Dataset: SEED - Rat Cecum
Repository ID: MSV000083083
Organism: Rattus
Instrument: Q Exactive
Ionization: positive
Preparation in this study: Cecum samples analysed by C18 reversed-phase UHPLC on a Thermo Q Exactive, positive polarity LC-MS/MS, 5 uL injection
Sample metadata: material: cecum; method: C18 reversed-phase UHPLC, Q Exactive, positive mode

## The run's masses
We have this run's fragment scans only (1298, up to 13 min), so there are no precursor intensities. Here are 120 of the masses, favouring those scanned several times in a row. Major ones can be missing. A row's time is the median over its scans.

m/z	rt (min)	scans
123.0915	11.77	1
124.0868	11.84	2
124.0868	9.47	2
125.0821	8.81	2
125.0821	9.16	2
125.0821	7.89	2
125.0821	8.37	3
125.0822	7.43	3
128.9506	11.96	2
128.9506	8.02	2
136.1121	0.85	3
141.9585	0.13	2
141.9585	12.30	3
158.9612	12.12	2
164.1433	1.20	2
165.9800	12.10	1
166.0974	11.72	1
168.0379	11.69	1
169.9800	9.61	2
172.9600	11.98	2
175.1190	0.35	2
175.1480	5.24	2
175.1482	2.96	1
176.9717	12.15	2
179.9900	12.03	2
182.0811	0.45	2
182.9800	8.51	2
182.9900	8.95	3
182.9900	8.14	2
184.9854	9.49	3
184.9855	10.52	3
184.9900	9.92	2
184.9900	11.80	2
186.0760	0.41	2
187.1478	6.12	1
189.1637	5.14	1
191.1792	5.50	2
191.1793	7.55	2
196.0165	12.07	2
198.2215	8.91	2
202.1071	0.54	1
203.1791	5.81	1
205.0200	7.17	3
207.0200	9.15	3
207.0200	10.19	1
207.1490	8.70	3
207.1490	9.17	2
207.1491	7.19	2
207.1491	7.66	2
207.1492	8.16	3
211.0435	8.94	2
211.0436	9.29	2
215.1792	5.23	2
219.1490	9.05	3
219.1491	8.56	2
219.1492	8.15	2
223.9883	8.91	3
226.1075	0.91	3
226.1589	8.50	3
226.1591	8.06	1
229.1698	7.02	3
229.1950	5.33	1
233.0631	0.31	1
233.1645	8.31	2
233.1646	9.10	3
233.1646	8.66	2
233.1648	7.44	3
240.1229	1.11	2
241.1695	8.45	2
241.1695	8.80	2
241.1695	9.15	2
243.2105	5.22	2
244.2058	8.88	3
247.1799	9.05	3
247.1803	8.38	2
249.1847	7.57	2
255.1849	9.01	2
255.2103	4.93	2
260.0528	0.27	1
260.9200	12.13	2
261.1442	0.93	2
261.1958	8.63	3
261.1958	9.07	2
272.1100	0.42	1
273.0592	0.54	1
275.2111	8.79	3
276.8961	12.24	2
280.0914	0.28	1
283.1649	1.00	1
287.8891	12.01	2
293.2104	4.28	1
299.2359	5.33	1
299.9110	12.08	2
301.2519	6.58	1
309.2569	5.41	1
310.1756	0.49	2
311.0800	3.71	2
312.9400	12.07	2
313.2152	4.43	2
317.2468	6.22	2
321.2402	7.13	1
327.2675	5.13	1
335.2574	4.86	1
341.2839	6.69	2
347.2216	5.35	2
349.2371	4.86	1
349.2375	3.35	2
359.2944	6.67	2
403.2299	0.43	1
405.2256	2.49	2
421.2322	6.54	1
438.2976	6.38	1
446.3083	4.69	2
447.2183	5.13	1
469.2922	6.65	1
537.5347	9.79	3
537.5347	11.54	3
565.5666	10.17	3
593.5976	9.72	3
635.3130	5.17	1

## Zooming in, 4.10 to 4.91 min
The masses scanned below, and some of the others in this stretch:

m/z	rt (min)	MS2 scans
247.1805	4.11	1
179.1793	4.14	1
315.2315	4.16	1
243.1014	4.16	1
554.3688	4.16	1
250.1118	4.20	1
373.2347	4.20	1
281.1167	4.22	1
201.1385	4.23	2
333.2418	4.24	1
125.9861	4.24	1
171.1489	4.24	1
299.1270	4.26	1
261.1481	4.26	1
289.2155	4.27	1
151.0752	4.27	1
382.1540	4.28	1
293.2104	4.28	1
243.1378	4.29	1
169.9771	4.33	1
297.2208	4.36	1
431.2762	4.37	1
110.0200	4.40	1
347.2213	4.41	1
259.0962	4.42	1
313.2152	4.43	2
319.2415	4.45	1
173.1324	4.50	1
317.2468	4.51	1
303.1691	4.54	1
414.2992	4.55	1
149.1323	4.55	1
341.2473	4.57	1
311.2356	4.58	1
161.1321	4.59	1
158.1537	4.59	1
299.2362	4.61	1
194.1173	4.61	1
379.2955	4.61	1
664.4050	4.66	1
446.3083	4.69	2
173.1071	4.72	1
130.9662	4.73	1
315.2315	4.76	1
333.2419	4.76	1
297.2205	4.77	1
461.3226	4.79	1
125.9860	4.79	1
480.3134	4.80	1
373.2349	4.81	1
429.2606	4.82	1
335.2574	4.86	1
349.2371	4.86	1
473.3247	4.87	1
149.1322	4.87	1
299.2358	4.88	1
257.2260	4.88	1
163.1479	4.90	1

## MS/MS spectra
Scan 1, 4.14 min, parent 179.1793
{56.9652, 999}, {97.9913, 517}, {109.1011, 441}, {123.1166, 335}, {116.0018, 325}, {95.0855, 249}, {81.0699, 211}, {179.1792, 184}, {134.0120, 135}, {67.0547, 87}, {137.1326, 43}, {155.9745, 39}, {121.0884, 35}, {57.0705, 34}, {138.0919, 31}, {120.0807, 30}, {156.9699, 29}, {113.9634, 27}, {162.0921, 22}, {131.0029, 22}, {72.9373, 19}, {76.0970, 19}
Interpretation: The ion is C13H23+. Much of the strong signal is not assigned to this ion.

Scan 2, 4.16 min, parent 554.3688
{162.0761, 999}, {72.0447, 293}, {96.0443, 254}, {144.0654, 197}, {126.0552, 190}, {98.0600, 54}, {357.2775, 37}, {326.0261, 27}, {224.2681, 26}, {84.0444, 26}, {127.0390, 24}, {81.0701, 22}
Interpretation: Ion C30H52NO8+, likely [M+H]+ of C30H51NO8; structure open.
Assigned peaks: 72.0447 C3H6NO+; 96.0443 C5H6NO+; 98.0600 C5H8NO+; 126.0552 C6H8NO2+; 144.0654 C6H10NO3+; 162.0761 C6H12NO4+

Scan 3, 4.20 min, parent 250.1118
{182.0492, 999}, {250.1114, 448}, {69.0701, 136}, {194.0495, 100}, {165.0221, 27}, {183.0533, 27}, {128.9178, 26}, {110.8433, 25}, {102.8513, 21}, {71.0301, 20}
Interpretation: Tentatively N-(3-methylbut-2-enyl)-2-methylsulfanyl-7H-purin-6-amine, CSc1nc(NCC=C(C)C)c2[nH]cnc2n1 (C11H15N5S, [M+H]+).
Assigned peaks: 69.0701 C5H9+; 182.0492 C6H8N5S+ loss of C5H8; 194.0495 C7H8N5S+ loss of C4H8; 250.1114 C11H16N5S+ (precursor)
Ranked candidates for C11H15N5S [M+H]+: 0.62 N-(3-methylbut-2-enyl)-2-methylsulfanyl-7H-purin-6-amine, CSc1nc(NCC=C(C)C)c2[nH]cnc2n1; 0.38 not listed

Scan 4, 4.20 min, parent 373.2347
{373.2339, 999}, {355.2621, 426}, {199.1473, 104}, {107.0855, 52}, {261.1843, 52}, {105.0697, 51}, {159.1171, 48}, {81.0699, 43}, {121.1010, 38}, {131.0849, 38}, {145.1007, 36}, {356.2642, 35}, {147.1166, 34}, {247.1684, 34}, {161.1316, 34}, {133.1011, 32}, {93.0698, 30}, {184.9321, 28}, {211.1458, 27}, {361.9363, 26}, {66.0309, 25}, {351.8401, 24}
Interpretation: Ion formula probably C21H34NaO4+.

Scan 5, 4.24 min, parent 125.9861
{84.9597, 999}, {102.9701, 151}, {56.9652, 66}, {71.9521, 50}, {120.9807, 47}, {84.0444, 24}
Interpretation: Reads as calcium adduct ion (CaC3H4NO2+).

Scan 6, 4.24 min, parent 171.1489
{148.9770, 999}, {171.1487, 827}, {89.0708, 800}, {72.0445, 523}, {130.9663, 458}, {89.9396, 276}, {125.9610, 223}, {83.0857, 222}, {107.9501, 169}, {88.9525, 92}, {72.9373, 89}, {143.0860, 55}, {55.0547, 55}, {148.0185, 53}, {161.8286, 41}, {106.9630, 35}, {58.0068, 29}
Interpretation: Ion formula probably C9H19N2O+.

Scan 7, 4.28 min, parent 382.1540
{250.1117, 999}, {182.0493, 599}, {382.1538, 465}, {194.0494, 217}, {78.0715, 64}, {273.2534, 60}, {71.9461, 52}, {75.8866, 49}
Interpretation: Likely CSc1nc(NCC=C(C)C)c2ncn(C3OC(CO)C(O)C3O)c2n1 (C16H23N5O4S, [M+H]+).
Assigned peaks: 182.0493 C6H8N5S+; 194.0494 C7H8N5S+; 250.1117 C11H16N5S+ (*n1cnc2c(NCC=C(C)C)nc(SC)nc21); 382.1538 C16H24N5O4S+ (precursor)
Ranked candidates for C16H23N5O4S [M+H]+: 0.76 CSc1nc(NCC=C(C)C)c2ncn(C3OC(CO)C(O)C3O)c2n1; 0.24 not listed

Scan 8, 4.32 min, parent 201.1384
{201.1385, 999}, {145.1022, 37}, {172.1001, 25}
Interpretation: The ion is C13H17N2+. A better scan would help confirm this.

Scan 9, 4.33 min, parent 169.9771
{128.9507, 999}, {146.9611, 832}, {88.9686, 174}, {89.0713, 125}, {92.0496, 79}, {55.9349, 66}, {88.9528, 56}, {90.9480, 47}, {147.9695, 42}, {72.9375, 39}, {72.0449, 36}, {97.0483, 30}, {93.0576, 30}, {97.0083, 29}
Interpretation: Reads as inorganic or metal-containing ion.

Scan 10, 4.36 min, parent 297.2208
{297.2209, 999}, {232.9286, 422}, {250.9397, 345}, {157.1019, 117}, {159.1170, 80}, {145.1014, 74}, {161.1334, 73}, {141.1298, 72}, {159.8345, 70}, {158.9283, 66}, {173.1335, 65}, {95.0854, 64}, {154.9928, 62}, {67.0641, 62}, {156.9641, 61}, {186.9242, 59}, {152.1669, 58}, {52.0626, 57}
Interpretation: The ion is C21H29O+. A better scan would help confirm this.

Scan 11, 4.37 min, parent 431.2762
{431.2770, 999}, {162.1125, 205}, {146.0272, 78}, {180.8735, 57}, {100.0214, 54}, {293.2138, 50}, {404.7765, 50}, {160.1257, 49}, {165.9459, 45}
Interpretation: Ion formula probably C24H40NaO5+. A better scan would help confirm this.

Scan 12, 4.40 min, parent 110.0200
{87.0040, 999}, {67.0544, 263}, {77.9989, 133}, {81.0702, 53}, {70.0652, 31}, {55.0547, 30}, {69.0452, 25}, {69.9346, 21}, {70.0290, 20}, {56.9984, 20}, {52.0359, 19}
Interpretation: Reads as inorganic or metal-containing ion. A better scan would help confirm this.

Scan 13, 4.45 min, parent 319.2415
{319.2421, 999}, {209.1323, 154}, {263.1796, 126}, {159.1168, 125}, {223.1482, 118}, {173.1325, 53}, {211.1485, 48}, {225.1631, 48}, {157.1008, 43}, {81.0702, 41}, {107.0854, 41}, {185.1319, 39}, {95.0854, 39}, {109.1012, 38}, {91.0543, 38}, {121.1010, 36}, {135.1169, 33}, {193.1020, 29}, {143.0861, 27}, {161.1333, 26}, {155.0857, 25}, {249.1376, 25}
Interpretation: Ion formula probably C24H31+.
Assigned peaks: 81.0702 C6H9+; 91.0543 C7H7+; 95.0854 C7H11+; 107.0854 C8H11+; 109.1012 C8H13+; 121.1010 C9H13+; 135.1169 C10H15+; 143.0861 C11H11+; 155.0857 C12H11+; 157.1008 C12H13+; 159.1168 C12H15+; 161.1333 C12H17+; 173.1325 C13H17+; 185.1319 C14H17+; 193.1020 C15H13+; 209.1323 C16H17+; 211.1485 C16H19+; 223.1482 C17H19+ loss of C7H12; 225.1631 C17H21+ loss of C7H10; 263.1796 C20H23+ loss of C4H8; 319.2421 C24H31+ (precursor)

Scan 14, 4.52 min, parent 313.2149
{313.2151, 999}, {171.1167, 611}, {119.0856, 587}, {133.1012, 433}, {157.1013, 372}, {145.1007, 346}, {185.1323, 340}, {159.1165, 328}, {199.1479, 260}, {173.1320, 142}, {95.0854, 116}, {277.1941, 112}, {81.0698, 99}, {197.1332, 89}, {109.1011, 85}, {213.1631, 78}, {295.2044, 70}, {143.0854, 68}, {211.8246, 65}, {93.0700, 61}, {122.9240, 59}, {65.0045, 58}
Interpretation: Ion formula probably C21H29O2+.
Assigned peaks: 81.0698 C6H9+; 93.0700 C7H9+; 95.0854 C7H11+; 109.1011 C8H13+; 119.0856 C9H11+; 133.1012 C10H13+; 143.0854 C11H11+; 145.1007 C11H13+; 157.1013 C12H13+; 159.1165 C12H15+; 171.1167 C13H15+; 173.1320 C13H17+; 185.1323 C14H17+; 197.1332 C15H17+; 199.1479 C15H19+; 213.1631 C16H21+; 277.1941 C21H25+ loss of 2 H2O; 295.2044 C21H27O+ loss of H2O; 313.2151 C21H29O2+ (precursor)

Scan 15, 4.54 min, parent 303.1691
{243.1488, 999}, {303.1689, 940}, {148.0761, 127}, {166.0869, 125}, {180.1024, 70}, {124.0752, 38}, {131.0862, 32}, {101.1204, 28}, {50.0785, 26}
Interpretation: [M+H]+ of C17H22N2O3; a weak lead is CCC1=C(C)C(=O)NC1=Cc1[nH]c(C)c(CCC(=O)O)c1C or something close to it.
Assigned peaks: 148.0761 C9H10NO+; 166.0869 C9H12NO2+; 180.1024 C10H14NO2+; 243.1488 C15H19N2O+ loss of C2H4O2; 303.1689 C17H23N2O3+ (precursor)
Ranked candidates for C17H22N2O3 [M+H]+: 0.29 CCC1=C(C)C(=O)NC1=Cc1[nH]c(C)c(CCC(=O)O)c1C; 0.05 CCC1=C(CC)C(=Cc2[nH]cc(CCC(=O)O)c2C)NC1=O; 0.04 CCC1=C(C)C(=O)NC1=Cc1cc(C)c(CCCC(=O)O)[nH]1; 0.62 not listed

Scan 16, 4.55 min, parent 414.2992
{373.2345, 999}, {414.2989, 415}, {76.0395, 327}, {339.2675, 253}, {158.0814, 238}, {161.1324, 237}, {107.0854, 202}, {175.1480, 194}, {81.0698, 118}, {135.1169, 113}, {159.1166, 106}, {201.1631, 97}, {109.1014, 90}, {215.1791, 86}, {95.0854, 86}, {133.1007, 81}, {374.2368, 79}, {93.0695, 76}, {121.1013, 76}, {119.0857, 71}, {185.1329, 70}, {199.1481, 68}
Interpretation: The ion is C26H40NO3+. Class: Steroids and steroid derivatives.
Assigned peaks: 76.0395 C2H6NO2+; 81.0698 C6H9+; 93.0695 C7H9+; 95.0854 C7H11+; 107.0854 C8H11+; 109.1014 C8H13+; 119.0857 C9H11+; 121.1013 C9H13+; 133.1007 C10H13+; 135.1169 C10H15+; 158.0814 C7H12NO3+; 159.1166 C12H15+; 161.1324 C12H17+; 175.1480 C13H19+; 185.1329 C14H17+; 199.1481 C15H19+; 201.1631 C15H21+; 215.1791 C16H23+; 339.2675 C24H35O+ loss of C2H5NO2; 414.2989 C26H40NO3+ (precursor)

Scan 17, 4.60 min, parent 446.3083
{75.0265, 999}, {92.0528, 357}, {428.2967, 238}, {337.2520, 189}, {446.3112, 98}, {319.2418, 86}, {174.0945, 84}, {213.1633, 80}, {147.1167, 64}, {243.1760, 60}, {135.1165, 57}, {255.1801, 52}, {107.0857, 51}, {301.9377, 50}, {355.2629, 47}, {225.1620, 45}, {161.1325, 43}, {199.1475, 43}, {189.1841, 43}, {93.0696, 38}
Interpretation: Ion formula probably C27H44NO2S+.
Assigned peaks: 75.0265 C3H7S+; 92.0528 C3H10NS+; 107.0857 C8H11+; 135.1165 C10H15+; 147.1167 C11H15+; 161.1325 C12H17+; 174.0945 C8H16NOS+; 189.1841 C11H25O2+; 199.1475 C15H19+; 213.1633 C16H21+; 319.2418 C24H31+; 337.2520 C24H33O+; 355.2629 C24H35O2+ loss of C3H9NS; 428.2967 C27H42NOS+ loss of H2O; 446.3112 C27H44NO2S+ (precursor)
Ranked candidates for C27H45NO3S [M+H-H2O]+: 0.14 CSCCNC(=O)CCC(C)C1CCC2C3C(=O)CC4CC(O)CCC4(C)C3CCC12C (in silico); 0.86 not listed

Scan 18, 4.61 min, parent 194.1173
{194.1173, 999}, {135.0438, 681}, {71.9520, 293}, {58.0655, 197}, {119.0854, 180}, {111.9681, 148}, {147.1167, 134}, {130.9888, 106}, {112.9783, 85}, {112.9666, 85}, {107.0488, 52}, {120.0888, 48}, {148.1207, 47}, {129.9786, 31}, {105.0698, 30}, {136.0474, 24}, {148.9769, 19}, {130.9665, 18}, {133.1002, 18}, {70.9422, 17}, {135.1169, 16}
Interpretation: Ion C11H16NO2+, likely [M]+ of C11H16NO2; structure open.
Assigned peaks: 58.0655 C3H8N+; 105.0698 C8H9+ loss of C3H7NO2; 107.0488 C7H7O+ loss of C4H9NO; 119.0854 C9H11+ loss of C2H5NO2; 135.0438 C8H7O2+ loss of C3H9N; 194.1173 C11H16NO2+ (precursor)
Ranked candidates for C11H16NO2 [M]+: 0.48 (4-carboxyphenyl)methyl-trimethylazanium, C[N+](C)(C)Cc1ccc(C(=O)O)cc1; 0.03 (3-carboxyphenyl)methyl-trimethylazanium, C[N+](C)(C)Cc1cccc(C(=O)O)c1; 0.49 not listed

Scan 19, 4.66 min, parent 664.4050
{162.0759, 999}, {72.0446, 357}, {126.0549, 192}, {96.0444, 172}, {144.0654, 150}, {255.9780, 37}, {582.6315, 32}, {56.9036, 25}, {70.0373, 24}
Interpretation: Tentative formulas, best first: C36H58NO10+, score 0.64. Low-mass fragments fit 144.0654 C6H10NO3+, 126.0549 C6H8NO2+, 96.0444 C5H6NO+, 72.0446 C3H6NO+.

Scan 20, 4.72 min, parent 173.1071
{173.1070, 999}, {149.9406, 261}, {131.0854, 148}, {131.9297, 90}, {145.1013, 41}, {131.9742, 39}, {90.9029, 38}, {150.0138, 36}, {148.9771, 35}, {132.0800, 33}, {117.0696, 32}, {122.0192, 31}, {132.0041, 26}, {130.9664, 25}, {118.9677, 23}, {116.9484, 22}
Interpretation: The ion is C11H13N2+. A better scan would help confirm this.

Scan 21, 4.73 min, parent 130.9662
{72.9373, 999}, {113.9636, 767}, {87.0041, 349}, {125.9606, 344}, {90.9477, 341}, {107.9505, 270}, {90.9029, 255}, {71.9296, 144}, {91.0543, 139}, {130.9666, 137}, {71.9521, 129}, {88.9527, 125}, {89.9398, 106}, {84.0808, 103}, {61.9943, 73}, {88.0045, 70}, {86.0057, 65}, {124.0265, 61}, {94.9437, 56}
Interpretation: Reads as inorganic or metal-containing ion.

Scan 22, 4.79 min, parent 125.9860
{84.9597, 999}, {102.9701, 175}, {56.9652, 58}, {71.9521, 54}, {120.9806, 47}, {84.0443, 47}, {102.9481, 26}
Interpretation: Reads as calcium adduct ion (CaC3H4NO2+).

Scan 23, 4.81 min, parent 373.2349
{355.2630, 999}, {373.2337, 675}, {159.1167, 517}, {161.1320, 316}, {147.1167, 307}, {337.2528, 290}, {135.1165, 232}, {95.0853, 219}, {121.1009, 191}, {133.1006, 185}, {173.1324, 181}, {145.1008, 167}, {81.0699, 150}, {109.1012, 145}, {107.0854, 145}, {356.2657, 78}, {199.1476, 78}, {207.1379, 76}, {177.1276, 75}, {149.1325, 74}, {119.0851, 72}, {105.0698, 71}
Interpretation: Ion formula probably C21H34NaO4+.
Assigned peaks: 81.0699 C6H9+; 95.0853 C7H11+; 105.0698 C8H9+; 107.0854 C8H11+; 109.1012 C8H13+; 119.0851 C9H11+; 121.1009 C9H13+; 133.1006 C10H13+; 135.1165 C10H15+; 145.1008 C11H13+; 147.1167 C11H15+; 149.1325 C11H17+; 159.1167 C12H15+; 161.1320 C12H17+; 173.1324 C13H17+; 177.1276 C12H17O+; 199.1476 C15H19+; 207.1379 C13H19O2+; 373.2337 C21H34NaO4+ (precursor)
Ranked candidates for C21H34O4 [M+Na]+: 0.38 Tetrahydrocorticosterone, CC12CC(O)C3C(CCC4CC(O)CCC43C)C1CCC2C(=O)CO; 0.62 not listed

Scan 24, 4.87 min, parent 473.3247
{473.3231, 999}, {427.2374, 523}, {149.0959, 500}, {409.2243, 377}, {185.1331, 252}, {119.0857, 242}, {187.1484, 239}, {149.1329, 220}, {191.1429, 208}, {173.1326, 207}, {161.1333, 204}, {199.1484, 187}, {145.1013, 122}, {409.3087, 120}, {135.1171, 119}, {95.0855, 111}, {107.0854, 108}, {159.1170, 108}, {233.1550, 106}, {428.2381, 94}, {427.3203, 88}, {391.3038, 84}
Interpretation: Precursor loses CH2O2 to 427.3203, CH2O2 + H2O to 409.3087. Low-mass fragments fit 173.1326 C13H17+, 159.1170 C12H15+, 149.1329 C11H17+, 149.0959 C10H13O+, 145.1013 C11H13+, 135.1171 C10H15+, 119.0857 C9H11+, 107.0854 C8H11+, 95.0855 C7H11+.

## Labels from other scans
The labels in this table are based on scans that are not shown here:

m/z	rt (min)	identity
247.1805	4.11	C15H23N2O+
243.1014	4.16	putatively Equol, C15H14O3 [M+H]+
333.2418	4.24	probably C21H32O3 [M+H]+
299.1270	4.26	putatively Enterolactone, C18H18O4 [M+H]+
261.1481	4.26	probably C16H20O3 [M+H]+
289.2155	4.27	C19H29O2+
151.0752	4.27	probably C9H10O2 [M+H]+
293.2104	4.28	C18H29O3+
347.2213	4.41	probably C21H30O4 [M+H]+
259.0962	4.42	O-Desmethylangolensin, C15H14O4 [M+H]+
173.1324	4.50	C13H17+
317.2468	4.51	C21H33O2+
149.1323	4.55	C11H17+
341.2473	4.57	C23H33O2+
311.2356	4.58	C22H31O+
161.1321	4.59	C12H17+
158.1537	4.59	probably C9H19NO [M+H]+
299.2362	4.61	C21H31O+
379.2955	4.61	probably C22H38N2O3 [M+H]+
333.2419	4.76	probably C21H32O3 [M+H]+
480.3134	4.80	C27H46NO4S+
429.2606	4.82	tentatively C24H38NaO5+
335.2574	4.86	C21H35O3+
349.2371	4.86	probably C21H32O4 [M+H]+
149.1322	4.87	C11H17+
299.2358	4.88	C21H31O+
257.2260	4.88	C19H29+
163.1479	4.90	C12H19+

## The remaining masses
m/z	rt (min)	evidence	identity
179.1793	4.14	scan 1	probably C13H23+ (the spectrum may be mixed)
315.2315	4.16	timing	probably [M+H-H2O]+ of the molecule that gives 333.2418 (C21H32O3)
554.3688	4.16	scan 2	probably C30H51NO8 [M+H]+
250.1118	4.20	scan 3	tentatively N-(3-methylbut-2-enyl)-2-methylsulfanyl-7H-purin-6-amine, C11H15N5S [M+H]+
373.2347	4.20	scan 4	tentatively C21H34NaO4+
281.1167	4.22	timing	probably [M+H-H2O]+ of the molecule that gives 299.1270 (putatively Enterolactone)
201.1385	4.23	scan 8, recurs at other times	probably C13H17N2+ (perhaps background, or a peak's tail)
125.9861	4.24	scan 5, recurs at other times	probably a calcium adduct ion (perhaps background, or a peak's tail)
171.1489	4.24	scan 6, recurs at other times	tentatively C9H19N2O+ (perhaps background, or a peak's tail)
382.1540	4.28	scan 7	likely CSc1nc(NCC=C(C)C)c2ncn(C3OC(CO)C(O)C3O)c2n1, C16H23N5O4S [M+H]+
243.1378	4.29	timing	probably [M+H-H2O]+ of the molecule that gives 261.1481 (C16H20O3)
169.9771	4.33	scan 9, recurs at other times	probably an inorganic or metal-containing ion (perhaps background, or a peak's tail)
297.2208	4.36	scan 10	probably C21H29O+
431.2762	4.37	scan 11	tentatively C24H40NaO5+
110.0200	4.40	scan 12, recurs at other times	probably an inorganic or metal-containing ion (perhaps background, or a peak's tail)
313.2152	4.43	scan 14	tentatively C21H29O2+
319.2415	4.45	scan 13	tentatively C24H31+
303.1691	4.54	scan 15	tentatively CCC1=C(C)C(=O)NC1=Cc1[nH]c(C)c(CCC(=O)O)c1C or an isomer, C17H22N2O3 [M+H]+
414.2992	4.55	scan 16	C26H40NO3+
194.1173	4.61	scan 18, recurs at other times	probably C11H16NO2 [M]+ (perhaps background, or a peak's tail)
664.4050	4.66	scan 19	not assigned
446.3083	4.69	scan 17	tentatively C27H44NO2S+
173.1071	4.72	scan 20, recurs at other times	probably C11H13N2+ (perhaps background, or a peak's tail)
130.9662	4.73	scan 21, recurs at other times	probably an inorganic or metal-containing ion (perhaps background, or a peak's tail)
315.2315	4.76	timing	probably [M+H-H2O]+ of the molecule that gives 333.2419 (C21H32O3)
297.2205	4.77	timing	probably [M+H-2H2O]+ of the molecule that gives 333.2419 (C21H32O3)
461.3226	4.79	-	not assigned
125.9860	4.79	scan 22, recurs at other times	probably a calcium adduct ion (perhaps background, or a peak's tail)
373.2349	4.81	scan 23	tentatively C21H34NaO4+
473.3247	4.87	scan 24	not assigned

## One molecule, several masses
- At 4.24 min, 2 masses probably come from one molecule, C21H32O3: 333.2418 [M+H]+ and 315.2315 [M+H-H2O]+.
- At 4.26 min, 2 masses probably come from one molecule, putatively Enterolactone (C18H18O4): 299.1270 [M+H]+ and 281.1167 [M+H-H2O]+.
- At 4.26 min, 2 masses probably come from one molecule, C16H20O3: 261.1481 [M+H]+ and 243.1378 [M+H-H2O]+.
- At 4.76 min, 3 masses probably come from one molecule, C21H32O3: 333.2419 [M+H]+, 315.2315 [M+H-H2O]+ and 297.2205 [M+H-2H2O]+.